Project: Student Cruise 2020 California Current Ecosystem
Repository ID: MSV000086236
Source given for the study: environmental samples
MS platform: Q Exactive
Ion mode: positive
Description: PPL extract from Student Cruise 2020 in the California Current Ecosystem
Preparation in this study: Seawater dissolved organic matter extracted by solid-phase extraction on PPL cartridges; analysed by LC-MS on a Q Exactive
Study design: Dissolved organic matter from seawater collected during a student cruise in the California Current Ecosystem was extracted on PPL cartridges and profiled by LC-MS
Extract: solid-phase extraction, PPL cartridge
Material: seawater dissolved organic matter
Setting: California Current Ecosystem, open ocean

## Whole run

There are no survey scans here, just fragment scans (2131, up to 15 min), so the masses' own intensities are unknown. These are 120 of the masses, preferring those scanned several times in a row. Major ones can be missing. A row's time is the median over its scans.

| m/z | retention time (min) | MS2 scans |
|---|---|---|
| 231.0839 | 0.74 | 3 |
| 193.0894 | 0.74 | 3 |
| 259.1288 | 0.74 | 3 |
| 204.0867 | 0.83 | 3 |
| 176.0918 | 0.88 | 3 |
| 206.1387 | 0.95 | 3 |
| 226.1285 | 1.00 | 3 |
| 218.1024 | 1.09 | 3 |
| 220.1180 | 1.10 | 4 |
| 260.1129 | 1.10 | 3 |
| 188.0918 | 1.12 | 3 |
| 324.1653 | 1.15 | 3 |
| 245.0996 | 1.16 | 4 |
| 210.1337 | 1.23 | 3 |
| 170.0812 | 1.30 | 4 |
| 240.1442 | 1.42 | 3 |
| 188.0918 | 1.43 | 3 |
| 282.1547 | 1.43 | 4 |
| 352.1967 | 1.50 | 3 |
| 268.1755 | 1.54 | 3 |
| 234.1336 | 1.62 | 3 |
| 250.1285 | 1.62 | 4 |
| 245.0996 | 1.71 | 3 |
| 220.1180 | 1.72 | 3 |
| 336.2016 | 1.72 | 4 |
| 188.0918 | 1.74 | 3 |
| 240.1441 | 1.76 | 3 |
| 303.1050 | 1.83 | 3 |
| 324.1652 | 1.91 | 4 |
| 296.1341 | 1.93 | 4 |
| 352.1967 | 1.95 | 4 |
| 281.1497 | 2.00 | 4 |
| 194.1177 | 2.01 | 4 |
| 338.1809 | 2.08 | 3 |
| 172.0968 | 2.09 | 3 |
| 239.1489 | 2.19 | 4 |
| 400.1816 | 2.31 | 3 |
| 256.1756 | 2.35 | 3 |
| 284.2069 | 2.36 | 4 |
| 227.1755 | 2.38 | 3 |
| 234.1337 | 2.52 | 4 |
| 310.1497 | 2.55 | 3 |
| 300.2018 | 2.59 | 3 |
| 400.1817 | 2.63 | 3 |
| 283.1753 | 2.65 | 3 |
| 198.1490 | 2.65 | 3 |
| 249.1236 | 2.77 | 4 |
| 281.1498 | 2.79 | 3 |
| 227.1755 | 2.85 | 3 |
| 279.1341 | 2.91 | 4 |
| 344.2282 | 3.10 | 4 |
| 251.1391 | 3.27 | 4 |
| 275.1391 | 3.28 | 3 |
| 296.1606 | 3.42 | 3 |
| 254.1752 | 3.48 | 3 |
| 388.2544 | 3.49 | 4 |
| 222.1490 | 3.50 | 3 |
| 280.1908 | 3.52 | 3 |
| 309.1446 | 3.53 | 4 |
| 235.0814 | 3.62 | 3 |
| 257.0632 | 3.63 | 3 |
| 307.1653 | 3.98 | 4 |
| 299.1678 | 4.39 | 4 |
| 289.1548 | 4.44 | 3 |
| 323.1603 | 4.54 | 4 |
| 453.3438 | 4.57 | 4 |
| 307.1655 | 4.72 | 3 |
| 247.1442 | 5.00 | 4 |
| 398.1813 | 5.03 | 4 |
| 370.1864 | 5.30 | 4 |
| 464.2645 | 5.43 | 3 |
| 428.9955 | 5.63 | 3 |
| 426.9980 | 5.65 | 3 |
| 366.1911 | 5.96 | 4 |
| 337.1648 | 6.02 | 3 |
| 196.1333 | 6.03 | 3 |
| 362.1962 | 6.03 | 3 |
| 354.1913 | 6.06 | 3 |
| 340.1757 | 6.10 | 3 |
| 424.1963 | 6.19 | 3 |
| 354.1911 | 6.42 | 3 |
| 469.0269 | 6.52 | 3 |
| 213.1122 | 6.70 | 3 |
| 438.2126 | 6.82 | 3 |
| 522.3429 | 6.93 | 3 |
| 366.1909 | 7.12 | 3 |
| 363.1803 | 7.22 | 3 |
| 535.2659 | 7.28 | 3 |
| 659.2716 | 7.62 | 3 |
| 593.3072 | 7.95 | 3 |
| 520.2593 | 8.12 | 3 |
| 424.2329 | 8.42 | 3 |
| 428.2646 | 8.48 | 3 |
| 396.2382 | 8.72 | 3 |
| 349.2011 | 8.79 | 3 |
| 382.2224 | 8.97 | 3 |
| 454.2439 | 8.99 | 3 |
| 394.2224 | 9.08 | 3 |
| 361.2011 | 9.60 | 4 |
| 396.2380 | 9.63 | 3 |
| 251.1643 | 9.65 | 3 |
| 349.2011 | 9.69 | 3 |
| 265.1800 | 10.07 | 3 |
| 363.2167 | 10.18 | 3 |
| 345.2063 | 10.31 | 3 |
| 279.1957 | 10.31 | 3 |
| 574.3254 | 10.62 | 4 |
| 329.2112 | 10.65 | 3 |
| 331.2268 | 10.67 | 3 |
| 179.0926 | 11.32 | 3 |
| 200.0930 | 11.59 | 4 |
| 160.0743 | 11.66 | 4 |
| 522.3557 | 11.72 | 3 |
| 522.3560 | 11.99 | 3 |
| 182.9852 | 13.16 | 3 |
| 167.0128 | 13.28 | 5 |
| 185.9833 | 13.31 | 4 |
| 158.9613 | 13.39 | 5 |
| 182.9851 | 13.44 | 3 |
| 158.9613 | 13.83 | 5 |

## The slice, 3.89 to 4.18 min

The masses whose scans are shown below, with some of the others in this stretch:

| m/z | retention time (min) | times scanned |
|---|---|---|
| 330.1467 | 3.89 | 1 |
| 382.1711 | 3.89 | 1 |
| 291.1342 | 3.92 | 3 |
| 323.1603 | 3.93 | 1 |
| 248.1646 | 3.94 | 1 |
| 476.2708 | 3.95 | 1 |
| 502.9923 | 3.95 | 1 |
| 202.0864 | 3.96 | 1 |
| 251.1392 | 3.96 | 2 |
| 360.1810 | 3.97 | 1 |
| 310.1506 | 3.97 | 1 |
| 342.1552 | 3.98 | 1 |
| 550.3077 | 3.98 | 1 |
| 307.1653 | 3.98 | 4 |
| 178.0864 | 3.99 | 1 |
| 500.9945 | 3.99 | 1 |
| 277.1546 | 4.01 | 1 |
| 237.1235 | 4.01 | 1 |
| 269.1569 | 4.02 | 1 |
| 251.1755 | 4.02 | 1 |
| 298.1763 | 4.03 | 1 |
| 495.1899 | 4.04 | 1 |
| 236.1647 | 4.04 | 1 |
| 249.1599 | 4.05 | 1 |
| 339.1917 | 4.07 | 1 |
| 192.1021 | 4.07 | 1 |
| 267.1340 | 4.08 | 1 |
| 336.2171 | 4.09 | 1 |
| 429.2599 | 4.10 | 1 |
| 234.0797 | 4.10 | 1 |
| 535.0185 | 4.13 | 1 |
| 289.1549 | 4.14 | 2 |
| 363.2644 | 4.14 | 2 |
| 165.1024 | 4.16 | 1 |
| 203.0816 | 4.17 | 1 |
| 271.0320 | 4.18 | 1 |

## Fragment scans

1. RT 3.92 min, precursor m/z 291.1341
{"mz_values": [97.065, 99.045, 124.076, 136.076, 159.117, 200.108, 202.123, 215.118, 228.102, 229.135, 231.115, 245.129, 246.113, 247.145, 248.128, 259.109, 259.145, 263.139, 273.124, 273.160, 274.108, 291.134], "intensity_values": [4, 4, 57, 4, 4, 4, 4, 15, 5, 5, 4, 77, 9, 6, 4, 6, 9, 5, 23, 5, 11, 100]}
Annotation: Ion formula C15H19N2O4+; adduct and structure open.
Annotated peaks:
- 291.134 = precursor
- 274.108 = C15H16NO4+ (loss of NH3)
- 273.124 = C15H17N2O3+ (loss of H2O)
- 263.139 = C14H19N2O3+ (loss of CO)
- 259.109 = C14H15N2O3+ (loss of CH4O)
- 247.145 = C14H19N2O2+ (loss of CO2)
- 246.113 = C14H16NO3+ (loss of CH3NO)
- 245.129 = C14H17N2O2+ (loss of CH2O2)
- 229.135 = C14H17N2O+ (loss of CH2O3)
- 228.102 = C14H14NO2+ (loss of CH5NO2)
- 215.118 = C13H15N2O+ (loss of C2H4O3)
- 202.123 = C13H16NO+ (loss of C2H3NO3)
- 200.108 = C13H14NO+ (loss of C2H5NO3)
- 159.117 = C12H15+ (loss of C3H4N2O4)
- 136.076 = C8H10NO+ (loss of C7H9NO3)
- 124.076 = C7H10NO+ (loss of C8H9NO3)
- 99.045 = C5H7O2+ (loss of C10H12N2O2)
- 97.065 = C6H9O+ (loss of C9H10N2O3)

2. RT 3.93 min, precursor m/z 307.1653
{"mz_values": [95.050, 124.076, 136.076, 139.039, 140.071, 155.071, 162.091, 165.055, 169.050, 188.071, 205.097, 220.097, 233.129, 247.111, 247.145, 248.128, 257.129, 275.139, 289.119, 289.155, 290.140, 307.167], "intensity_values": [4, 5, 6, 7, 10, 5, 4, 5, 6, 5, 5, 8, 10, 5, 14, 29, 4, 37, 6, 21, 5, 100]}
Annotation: Ion formula C16H23N2O4+; adduct and structure open.
Annotated peaks:
- 307.167 = precursor
- 290.140 = C16H20NO4+ (loss of NH3)
- 289.155 = C16H21N2O3+ (loss of H2O)
- 257.129 = C15H17N2O2+
- 248.128 = C14H18NO3+ (loss of C2H5NO)
- 247.145 = C14H19N2O2+ (loss of C2H4O2)
- 233.129 = C13H17N2O2+ (loss of C3H6O2)
- 220.097 = C12H14NO3+ (loss of C4H9NO)
- 205.097 = C11H13N2O2+ (loss of C5H10O2)
- 188.071 = C11H10NO2+ (loss of C5H13NO2)
- 169.050 = C8H9O4+ (loss of C8H14N2)
- 165.055 = C9H9O3+ (loss of C7H14N2O)
- 162.091 = C10H12NO+ (loss of C6H11NO3)
- 155.071 = C8H11O3+ (loss of C8H12N2O)
- 140.071 = C7H10NO2+ (loss of C9H13NO2)
- 139.039 = C7H7O3+ (loss of C9H16N2O)
- 136.076 = C8H10NO+ (loss of C8H13NO3)
- 124.076 = C7H10NO+ (loss of C9H13NO3)
- 95.050 = C6H7O+

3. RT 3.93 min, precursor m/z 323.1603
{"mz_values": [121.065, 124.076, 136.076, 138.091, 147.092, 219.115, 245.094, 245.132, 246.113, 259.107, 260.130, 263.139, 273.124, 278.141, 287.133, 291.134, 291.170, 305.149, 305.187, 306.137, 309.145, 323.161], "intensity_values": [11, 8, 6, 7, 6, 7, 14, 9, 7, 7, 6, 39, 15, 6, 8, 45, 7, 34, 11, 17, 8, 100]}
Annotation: Ion formula C16H23N2O5+; adduct and structure open.
Annotated peaks:
- 323.161 = precursor
- 309.145 = C15H21N2O5+ (loss of CH2)
- 291.134 = C15H19N2O4+ (loss of CH4O)
- 278.141 = C15H20NO4+ (loss of CH3NO)
- 273.124 = C15H17N2O3+
- 263.139 = C14H19N2O3+ (loss of C2H4O2)
- 260.130 = C15H18NO3+ (loss of CH5NO2)
- 246.113 = C14H16NO3+ (loss of C2H7NO2)
- 245.094 = C13H13N2O3+
- 147.092 = C9H11N2+ (loss of C7H12O5)
- 138.091 = C8H12NO+ (loss of C8H11NO4)
- 136.076 = C8H10NO+ (loss of C8H13NO4)
- 124.076 = C7H10NO+ (loss of C9H13NO4)
- 121.065 = C8H9O+

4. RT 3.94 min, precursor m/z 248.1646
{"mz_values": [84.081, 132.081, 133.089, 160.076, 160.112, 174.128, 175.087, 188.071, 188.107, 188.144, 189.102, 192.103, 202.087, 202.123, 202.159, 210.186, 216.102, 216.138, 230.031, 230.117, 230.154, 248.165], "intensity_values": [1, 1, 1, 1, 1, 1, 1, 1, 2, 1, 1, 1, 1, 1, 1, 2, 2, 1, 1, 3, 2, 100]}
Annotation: Ion formula C15H22NO2+; adduct and structure open.
Annotated peaks:
- 248.165 = precursor
- 230.154 = C15H20NO+ (loss of H2O)
- 202.123 = C13H16NO+ (loss of C2H6O)
- 192.103 = C11H14NO2+ (loss of C4H8)
- 188.144 = C13H18N+ (loss of C2H4O2)
- 188.107 = C12H14NO+ (loss of C3H8O)
- 174.128 = C12H16N+ (loss of C3H6O2)
- 160.076 = C10H10NO+ (loss of C5H12O)
- 132.081 = C9H10N+ (loss of C6H12O2)
- 84.081 = C5H10N+ (loss of C10H12O2)

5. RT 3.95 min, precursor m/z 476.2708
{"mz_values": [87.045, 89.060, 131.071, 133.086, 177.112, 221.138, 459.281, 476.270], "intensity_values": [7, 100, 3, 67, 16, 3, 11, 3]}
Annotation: Ion C19H42NO12+, likely [M+NH4]+ of C19H38O12; structure open.
Chance of each structure for C19H38O12 [M+NH4]+:
- OCCOCCOCCOCCOCCOCCOCCOC1OCC(O)C(O)C1O (in silico) 14%
- OCCOCCOCCOCCOCCOCCOCCOC1OC(CO)C(O)C1O (in silico) 3%
- none of these 83%
Annotated peaks:
- 476.270 = precursor
- 177.112 = C8H17O4+
- 89.060 = C4H9O2+
- 87.045 = C4H7O2+

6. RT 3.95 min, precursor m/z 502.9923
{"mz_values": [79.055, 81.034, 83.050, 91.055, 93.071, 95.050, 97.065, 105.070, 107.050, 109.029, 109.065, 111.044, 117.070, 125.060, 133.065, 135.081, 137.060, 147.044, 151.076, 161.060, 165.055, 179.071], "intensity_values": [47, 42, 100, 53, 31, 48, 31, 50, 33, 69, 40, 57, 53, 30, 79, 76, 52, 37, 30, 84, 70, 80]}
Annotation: By mass alone: 135.081 C9H11O+, 125.060 C7H9O2+, 117.070 C9H9+, 111.044 C6H7O2+, 109.065 C7H9O+, 109.029 C6H5O2+, 107.050 C7H7O+, 105.070 C8H9+, 97.065 C6H9O+, 95.050 C6H7O+, 93.071 C7H9+, 91.055 C7H7+, 83.050 C5H7O+, 81.034 C5H5O+, 79.055 C6H7+. Commonly read as 91.055 (benzyl or tropylium), though other structures fit. Tentative formulas, best first: C17H11O18+ 0.17. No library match.

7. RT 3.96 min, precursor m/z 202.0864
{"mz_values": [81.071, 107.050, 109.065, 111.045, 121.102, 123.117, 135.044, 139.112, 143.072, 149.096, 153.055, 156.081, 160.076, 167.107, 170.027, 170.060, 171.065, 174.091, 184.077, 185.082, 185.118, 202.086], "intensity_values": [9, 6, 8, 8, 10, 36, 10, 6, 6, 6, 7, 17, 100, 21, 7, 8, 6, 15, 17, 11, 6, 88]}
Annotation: Ion formula C12H12NO2+; adduct and structure open.
Annotated peaks:
- 202.086 = precursor
- 184.077 = C12H10NO+ (loss of H2O)
- 174.091 = C11H12NO+ (loss of CO)
- 170.060 = C11H8NO+ (loss of CH4O)
- 160.076 = C10H10NO+ (loss of C2H2O)
- 156.081 = C11H10N+ (loss of CH2O2)
- 135.044 = C8H7O2+ (loss of C4H5N)
- 111.045 = C6H7O2+ (loss of C6H5N)
- 109.065 = C7H9O+ (loss of C5H3NO)
- 107.050 = C7H7O+ (loss of C5H5NO)
- 81.071 = C6H9+ (loss of C6H3NO2)

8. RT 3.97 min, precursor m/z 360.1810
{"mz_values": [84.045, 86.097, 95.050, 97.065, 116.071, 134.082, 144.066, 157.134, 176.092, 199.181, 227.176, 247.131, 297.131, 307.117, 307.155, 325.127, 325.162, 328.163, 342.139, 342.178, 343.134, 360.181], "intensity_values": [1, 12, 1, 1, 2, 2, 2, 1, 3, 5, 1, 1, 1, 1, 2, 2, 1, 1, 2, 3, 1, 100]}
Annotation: By mass alone: 144.066 C6H10NO3+, 134.082 C5H12NO3+, 116.071 C5H10NO2+, 97.065 C6H9O+, 95.050 C6H7O+, 86.097 C5H12N+, 84.045 C4H6NO+. Commonly read as 86.097 (leucine or isoleucine immonium), though other structures fit. No confident formula. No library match.

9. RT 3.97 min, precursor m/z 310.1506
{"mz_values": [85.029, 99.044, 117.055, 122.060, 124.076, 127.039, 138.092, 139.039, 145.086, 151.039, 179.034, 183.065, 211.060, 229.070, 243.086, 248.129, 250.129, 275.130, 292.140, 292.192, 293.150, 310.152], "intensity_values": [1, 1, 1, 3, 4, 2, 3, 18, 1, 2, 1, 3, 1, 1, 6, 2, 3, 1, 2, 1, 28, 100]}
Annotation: Ion C12H24NO8+, likely [M+NH4]+ of C12H20O8; structure open. A better scan would help confirm this.
Annotated peaks:
- 310.152 = precursor
- 292.140 = C12H22NO7+ (loss of H2O)
- 250.129 = C10H20NO6+ (loss of C2H4O2)
- 243.086 = C11H15O6+
- 211.060 = C10H11O5+
- 183.065 = C9H11O4+
- 151.039 = C8H7O3+
- 139.039 = C7H7O3+
- 127.039 = C6H7O3+
- 99.044 = C5H7O2+
- 85.029 = C4H5O2+

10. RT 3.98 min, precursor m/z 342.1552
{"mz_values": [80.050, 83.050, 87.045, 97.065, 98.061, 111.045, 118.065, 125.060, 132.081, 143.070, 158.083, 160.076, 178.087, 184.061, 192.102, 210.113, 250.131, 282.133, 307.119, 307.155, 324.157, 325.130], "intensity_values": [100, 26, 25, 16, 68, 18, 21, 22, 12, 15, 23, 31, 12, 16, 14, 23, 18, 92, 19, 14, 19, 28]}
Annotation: Ion formula C16H24NO7+; adduct and structure open.
Annotated peaks:
- 325.130 = C16H21O7+ (loss of NH3)
- 307.119 = C16H19O6+ (loss of H2O + NH3)
- 210.113 = C11H16NO3+ (loss of C5H8O4)
- 192.102 = C11H14NO2+ (loss of C5H10O5)
- 184.061 = C8H10NO4+ (loss of C8H14O3)
- 178.087 = C10H12NO2+ (loss of C6H12O5)
- 160.076 = C10H10NO+ (loss of C6H14O6)
- 158.083 = C7H12NO3+ (loss of C9H12O4)
- 143.070 = C7H11O3+ (loss of C9H13NO4)
- 132.081 = C9H10N+
- 125.060 = C7H9O2+
- 118.065 = C8H8N+
- 111.045 = C6H7O2+
- 98.061 = C5H8NO+
- 97.065 = C6H9O+
- 87.045 = C4H7O2+
- 83.050 = C5H7O+
- 80.050 = C5H6N+

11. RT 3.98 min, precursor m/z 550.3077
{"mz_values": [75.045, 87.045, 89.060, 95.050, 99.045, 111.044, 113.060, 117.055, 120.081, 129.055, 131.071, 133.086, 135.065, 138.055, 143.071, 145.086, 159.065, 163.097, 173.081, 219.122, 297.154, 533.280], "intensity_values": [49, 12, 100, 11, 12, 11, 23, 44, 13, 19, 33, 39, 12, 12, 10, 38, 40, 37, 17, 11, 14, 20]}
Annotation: Ion C22H48NO14+, likely [M+NH4]+ of C22H44O14; structure open.
Annotated peaks:
- 173.081 = C8H13O4+
- 163.097 = C7H15O4+
- 159.065 = C7H11O4+
- 143.071 = C7H11O3+
- 135.065 = C5H11O4+
- 131.071 = C6H11O3+
- 129.055 = C6H9O3+
- 117.055 = C5H9O3+
- 113.060 = C6H9O2+
- 111.044 = C6H7O2+
- 99.045 = C5H7O2+
- 95.050 = C6H7O+
- 89.060 = C4H9O2+
- 87.045 = C4H7O2+
- 75.045 = C3H7O2+

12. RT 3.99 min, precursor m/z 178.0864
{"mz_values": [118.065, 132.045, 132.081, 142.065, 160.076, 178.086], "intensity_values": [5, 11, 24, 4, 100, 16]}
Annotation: Ion formula C10H12NO2+; adduct and structure open.
Annotated peaks:
- 178.086 = precursor
- 160.076 = C10H10NO+ (loss of H2O)
- 132.081 = C9H10N+ (loss of CH2O2)
- 132.045 = C8H6NO+ (loss of C2H6O)
- 118.065 = C8H8N+ (loss of C2H4O2)

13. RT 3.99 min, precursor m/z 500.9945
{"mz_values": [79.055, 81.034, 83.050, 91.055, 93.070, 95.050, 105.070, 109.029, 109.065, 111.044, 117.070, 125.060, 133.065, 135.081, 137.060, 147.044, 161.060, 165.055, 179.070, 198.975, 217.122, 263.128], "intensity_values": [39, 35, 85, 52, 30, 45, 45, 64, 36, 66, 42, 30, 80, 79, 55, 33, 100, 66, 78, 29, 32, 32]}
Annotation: By mass alone: 135.081 C9H11O+, 125.060 C7H9O2+, 117.070 C9H9+, 111.044 C6H7O2+, 109.065 C7H9O+, 109.029 C6H5O2+, 105.070 C8H9+, 95.050 C6H7O+, 93.070 C7H9+, 91.055 C7H7+, 83.050 C5H7O+, 81.034 C5H5O+, 79.055 C6H7+. Commonly read as 91.055 (benzyl or tropylium), though other structures fit. No confident formula. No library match.

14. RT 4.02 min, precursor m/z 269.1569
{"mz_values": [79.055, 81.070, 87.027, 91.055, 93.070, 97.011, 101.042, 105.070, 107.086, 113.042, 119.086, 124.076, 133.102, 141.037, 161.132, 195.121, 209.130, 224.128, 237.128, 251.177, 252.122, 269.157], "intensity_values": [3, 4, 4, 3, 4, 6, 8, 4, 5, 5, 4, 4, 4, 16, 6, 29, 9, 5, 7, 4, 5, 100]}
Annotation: Best ion formula, uncertain: C15H25O2S+.
Annotated peaks:
- 269.157 = precursor
- 195.121 = C12H19S+ (loss of C3H6O2)
- 161.132 = C12H17+ (loss of C3H8O2S)
- 141.037 = C7H9OS+ (loss of C8H16O)
- 119.086 = C9H11+ (loss of C6H14O2S)
- 113.042 = C6H9S+ (loss of C9H16O2)
- 107.086 = C8H11+ (loss of C7H14O2S)
- 105.070 = C8H9+ (loss of C7H16O2S)
- 101.042 = C5H9S+ (loss of C10H16O2)
- 97.011 = C5H5S+ (loss of C10H20O2)
- 93.070 = C7H9+ (loss of C8H16O2S)
- 91.055 = C7H7+ (loss of C8H18O2S)
- 87.027 = C4H7S+ (loss of C11H18O2)
- 81.070 = C6H9+ (loss of C9H16O2S)
- 79.055 = C6H7+ (loss of C9H18O2S)

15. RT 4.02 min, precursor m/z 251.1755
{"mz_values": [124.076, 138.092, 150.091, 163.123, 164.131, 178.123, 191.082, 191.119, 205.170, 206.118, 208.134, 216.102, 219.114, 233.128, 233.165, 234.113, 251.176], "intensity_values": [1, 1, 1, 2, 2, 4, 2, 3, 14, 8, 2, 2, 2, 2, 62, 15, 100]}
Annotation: Ion C14H23N2O2+, likely [M+H]+ of C14H22N2O2; structure open.
Annotated peaks:
- 251.176 = precursor
- 233.165 = C14H21N2O+ (loss of H2O)
- 206.118 = C12H16NO2+ (loss of C2H7N)
- 205.170 = C13H21N2+ (loss of CH2O2)
- 191.119 = C11H15N2O+ (loss of C3H8O)
- 178.123 = C11H16NO+ (loss of C3H7NO)

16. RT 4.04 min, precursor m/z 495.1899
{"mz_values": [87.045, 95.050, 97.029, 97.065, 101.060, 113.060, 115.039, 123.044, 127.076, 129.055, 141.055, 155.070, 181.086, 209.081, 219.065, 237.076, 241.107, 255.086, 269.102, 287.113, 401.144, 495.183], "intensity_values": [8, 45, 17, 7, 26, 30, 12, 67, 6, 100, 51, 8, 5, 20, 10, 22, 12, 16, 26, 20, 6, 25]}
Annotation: By mass alone: 155.070 C8H11O3+, 141.055 C7H9O3+, 129.055 C6H9O3+, 127.076 C7H11O2+, 123.044 C7H7O2+, 115.039 C5H7O3+, 113.060 C6H9O2+, 101.060 C5H9O2+, 97.065 C6H9O+, 97.029 C5H5O2+, 95.050 C6H7O+, 87.045 C4H7O2+. No confident formula. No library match.

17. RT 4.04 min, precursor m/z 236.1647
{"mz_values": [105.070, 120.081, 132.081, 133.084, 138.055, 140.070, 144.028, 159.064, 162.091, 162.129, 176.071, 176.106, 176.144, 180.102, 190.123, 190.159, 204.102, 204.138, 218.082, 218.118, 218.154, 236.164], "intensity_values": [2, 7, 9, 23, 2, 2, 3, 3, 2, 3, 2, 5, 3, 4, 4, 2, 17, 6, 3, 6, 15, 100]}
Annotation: Ion formula C14H22NO2+; adduct and structure open.

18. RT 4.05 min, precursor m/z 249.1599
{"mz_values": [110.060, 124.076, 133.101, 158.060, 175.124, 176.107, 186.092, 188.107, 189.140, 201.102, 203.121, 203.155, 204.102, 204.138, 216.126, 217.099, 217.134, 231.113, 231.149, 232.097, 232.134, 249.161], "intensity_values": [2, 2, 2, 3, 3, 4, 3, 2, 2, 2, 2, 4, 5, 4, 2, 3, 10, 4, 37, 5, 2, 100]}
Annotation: Ion formula C14H21N2O2+; adduct and structure open.
Annotated peaks:
- 249.161 = precursor
- 232.134 = C14H18NO2+ (loss of NH3)
- 231.149 = C14H19N2O+ (loss of H2O)
- 217.134 = C13H17N2O+ (loss of CH4O)
- 204.138 = C13H18NO+ (loss of CH3NO)
- 204.102 = C12H14NO2+ (loss of C2H7N)
- 203.155 = C13H19N2+ (loss of CH2O2)
- 201.102 = C12H13N2O+
- 188.107 = C12H14NO+ (loss of C2H7NO)
- 186.092 = C12H12NO+
- 176.107 = C11H14NO+ (loss of C3H7NO)
- 175.124 = C11H15N2+ (loss of C3H6O2)
- 124.076 = C7H10NO+ (loss of C7H11NO)
- 110.060 = C6H8NO+ (loss of C8H13NO)

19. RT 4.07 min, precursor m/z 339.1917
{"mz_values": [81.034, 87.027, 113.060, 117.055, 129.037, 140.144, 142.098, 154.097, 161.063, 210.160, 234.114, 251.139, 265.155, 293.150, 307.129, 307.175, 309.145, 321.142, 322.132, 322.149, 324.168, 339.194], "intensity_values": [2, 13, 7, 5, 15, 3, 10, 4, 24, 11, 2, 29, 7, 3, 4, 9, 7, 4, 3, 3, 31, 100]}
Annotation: Best ion formula, uncertain: C17H27N2O5+. A better scan would help confirm this.

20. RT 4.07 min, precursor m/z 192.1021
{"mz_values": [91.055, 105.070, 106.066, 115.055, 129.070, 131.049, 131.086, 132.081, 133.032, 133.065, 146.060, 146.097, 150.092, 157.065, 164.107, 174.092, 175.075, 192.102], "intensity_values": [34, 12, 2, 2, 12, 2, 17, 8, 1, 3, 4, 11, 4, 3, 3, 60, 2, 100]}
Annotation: Ion formula C11H14NO2+; adduct and structure open.
Annotated peaks:
- 192.102 = precursor
- 174.092 = C11H12NO+ (loss of H2O)
- 164.107 = C10H14NO+ (loss of CO)
- 157.065 = C11H9O+ (loss of H2O + NH3)
- 150.092 = C9H12NO+ (loss of C2H2O)
- 146.097 = C10H12N+ (loss of CH2O2)
- 146.060 = C9H8NO+ (loss of C2H6O)
- 133.065 = C9H9O+ (loss of C2H5NO)
- 132.081 = C9H10N+ (loss of C2H4O2)
- 131.086 = C10H11+ (loss of CH3NO2)
- 131.049 = C9H7O+ (loss of C2H7NO)
- 129.070 = C10H9+ (loss of CH5NO2)
- 105.070 = C8H9+ (loss of C3H5NO2)
- 91.055 = C7H7+ (loss of C4H7NO2)

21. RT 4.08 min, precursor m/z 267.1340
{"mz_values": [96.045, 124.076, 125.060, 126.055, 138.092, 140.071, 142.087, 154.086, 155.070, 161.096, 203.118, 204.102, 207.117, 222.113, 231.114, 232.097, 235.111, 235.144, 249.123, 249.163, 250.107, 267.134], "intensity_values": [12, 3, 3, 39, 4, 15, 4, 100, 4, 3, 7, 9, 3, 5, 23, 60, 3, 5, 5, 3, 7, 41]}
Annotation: Ion formula C13H19N2O4+; adduct and structure open.
Annotated peaks:
- 267.134 = precursor
- 232.097 = C13H14NO3+ (loss of H2O + NH3)
- 231.114 = C13H15N2O2+ (loss of 2 H2O)
- 222.113 = C12H16NO3+ (loss of CH3NO)
- 204.102 = C12H14NO2+ (loss of CH5NO2)
- 203.118 = C12H15N2O+ (loss of CH2O2 + H2O)
- 154.086 = C8H12NO2+ (loss of C5H7NO2)
- 140.071 = C7H10NO2+ (loss of C6H9NO2)
- 126.055 = C6H8NO2+ (loss of C7H11NO2)
- 96.045 = C5H6NO+ (loss of C8H13NO3)

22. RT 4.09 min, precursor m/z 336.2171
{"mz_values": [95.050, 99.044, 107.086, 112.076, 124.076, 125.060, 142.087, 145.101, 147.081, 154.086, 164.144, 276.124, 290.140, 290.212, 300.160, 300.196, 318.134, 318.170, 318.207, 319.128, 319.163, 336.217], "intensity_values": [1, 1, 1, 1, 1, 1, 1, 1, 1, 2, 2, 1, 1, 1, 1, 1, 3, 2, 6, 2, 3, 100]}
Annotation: Ion formula C19H30NO4+; adduct and structure open.
Annotated peaks:
- 336.217 = precursor
- 318.207 = C19H28NO3+ (loss of H2O)
- 290.212 = C18H28NO2+ (loss of CH2O2)
- 164.144 = C11H18N+ (loss of C8H12O4)
- 154.086 = C8H12NO2+ (loss of C11H18O2)
- 147.081 = C10H11O+ (loss of C9H19NO3)
- 142.087 = C7H12NO2+ (loss of C12H18O2)
- 125.060 = C7H9O2+
- 124.076 = C7H10NO+
- 112.076 = C6H10NO+
- 107.086 = C8H11+
- 99.044 = C5H7O2+
- 95.050 = C6H7O+

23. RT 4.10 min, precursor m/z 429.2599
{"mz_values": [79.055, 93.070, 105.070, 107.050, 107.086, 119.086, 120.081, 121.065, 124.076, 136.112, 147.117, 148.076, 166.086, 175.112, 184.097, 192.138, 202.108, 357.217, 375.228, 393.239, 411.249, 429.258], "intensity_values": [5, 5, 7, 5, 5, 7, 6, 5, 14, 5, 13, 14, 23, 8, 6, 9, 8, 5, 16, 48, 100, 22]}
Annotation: Ion C21H37N2O7+, likely [M+H]+ of C21H36N2O7; structure open.
Annotated peaks:
- 429.258 = precursor
- 411.249 = C21H35N2O6+ (loss of H2O)
- 393.239 = C21H33N2O5+ (loss of 2 H2O)
- 357.217 = C21H29N2O3+
- 202.108 = C9H16NO4+
- 192.138 = C12H18NO+
- 184.097 = C9H14NO3+
- 175.112 = C12H15O+
- 166.086 = C9H12NO2+
- 148.076 = C9H10NO+
- 147.117 = C11H15+
- 136.112 = C9H14N+
- 124.076 = C7H10NO+
- 121.065 = C8H9O+
- 120.081 = C8H10N+
- 119.086 = C9H11+
- 107.086 = C8H11+
- 107.050 = C7H7O+
- 105.070 = C8H9+
- 93.070 = C7H9+
- 79.055 = C6H7+

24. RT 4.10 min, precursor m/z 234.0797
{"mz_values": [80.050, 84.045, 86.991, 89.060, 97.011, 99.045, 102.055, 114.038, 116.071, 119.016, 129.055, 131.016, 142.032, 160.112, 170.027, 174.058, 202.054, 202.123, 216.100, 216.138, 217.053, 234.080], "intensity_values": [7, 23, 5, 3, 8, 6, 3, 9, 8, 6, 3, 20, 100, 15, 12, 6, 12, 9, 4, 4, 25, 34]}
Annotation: Ion C9H16NO4S+, likely [M+H]+ of C9H15NO4S; structure open. Likely class: Carboxylic acids and derivatives.
Annotated peaks:
- 234.080 = precursor
- 217.053 = C9H13O4S+ (loss of NH3)
- 202.054 = C8H12NO3S+ (loss of CH4O)
- 174.058 = C7H12NO2S+ (loss of C2H4O2)
- 170.027 = C7H8NO2S+
- 142.032 = C6H8NOS+ (loss of C3H8O3)
- 131.016 = C5H7O2S+ (loss of C4H9NO2)
- 119.016 = C4H7O2S+ (loss of C5H9NO2)
- 116.071 = C5H10NO2+ (loss of C4H6O2S)
- 114.038 = C5H8NS+ (loss of C4H8O4)
- 99.045 = C5H7O2+ (loss of C4H9NO2S)
- 97.011 = C5H5S+ (loss of C4H11NO4)
- 86.991 = C3H3OS+ (loss of C6H13NO3)
- 84.045 = C4H6NO+ (loss of C5H10O3S)
- 80.050 = C5H6N+ (loss of C4H10O4S)

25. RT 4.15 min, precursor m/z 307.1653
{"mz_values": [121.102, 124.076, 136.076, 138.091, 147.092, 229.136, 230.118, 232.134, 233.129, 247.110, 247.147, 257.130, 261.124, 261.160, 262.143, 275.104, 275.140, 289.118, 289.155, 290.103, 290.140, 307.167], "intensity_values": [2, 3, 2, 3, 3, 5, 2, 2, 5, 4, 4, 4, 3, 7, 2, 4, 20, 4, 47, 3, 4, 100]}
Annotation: Ion formula C16H23N2O4+; adduct and structure open.

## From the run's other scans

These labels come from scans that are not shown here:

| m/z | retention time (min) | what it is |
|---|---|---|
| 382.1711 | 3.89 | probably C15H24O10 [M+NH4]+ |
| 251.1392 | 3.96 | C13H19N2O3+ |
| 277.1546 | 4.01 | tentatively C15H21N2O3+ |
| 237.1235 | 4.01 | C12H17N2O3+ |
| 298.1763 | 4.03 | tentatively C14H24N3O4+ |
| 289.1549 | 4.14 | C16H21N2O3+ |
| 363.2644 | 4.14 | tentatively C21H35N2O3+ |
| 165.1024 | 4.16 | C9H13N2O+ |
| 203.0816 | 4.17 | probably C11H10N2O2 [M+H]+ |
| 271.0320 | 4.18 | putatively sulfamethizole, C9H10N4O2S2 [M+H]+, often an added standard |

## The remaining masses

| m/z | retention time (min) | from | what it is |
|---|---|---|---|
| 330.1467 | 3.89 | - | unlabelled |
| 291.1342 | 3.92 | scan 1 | C15H19N2O4+ |
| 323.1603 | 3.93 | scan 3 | C16H23N2O5+ |
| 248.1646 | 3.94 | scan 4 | C15H22NO2+ |
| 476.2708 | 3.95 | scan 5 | probably C19H38O12 [M+NH4]+ |
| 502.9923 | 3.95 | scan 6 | unlabelled |
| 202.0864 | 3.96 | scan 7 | C12H12NO2+ |
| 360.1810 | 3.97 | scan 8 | unlabelled |
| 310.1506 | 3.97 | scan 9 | probably C12H20O8 [M+NH4]+ |
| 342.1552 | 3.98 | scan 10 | C16H24NO7+ |
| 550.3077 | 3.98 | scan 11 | probably C22H44O14 [M+NH4]+ |
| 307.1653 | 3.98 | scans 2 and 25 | C16H23N2O4+ |
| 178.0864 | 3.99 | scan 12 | C10H12NO2+ |
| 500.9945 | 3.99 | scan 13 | unlabelled |
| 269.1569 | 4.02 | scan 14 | tentatively C15H25O2S+ |
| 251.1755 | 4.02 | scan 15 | probably C14H22N2O2 [M+H]+ |
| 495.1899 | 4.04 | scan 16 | unlabelled |
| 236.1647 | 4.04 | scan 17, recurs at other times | probably C14H22NO2+ (perhaps background, or a peak's tail) |
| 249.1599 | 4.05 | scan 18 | C14H21N2O2+ |
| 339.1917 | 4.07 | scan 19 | tentatively C17H27N2O5+ |
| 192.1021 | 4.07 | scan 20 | C11H14NO2+ |
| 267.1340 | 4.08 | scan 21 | C13H19N2O4+ |
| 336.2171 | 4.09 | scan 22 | C19H30NO4+ |
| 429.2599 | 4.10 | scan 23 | probably C21H36N2O7 [M+H]+ |
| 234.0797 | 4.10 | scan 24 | probably C9H15NO4S [M+H]+ |
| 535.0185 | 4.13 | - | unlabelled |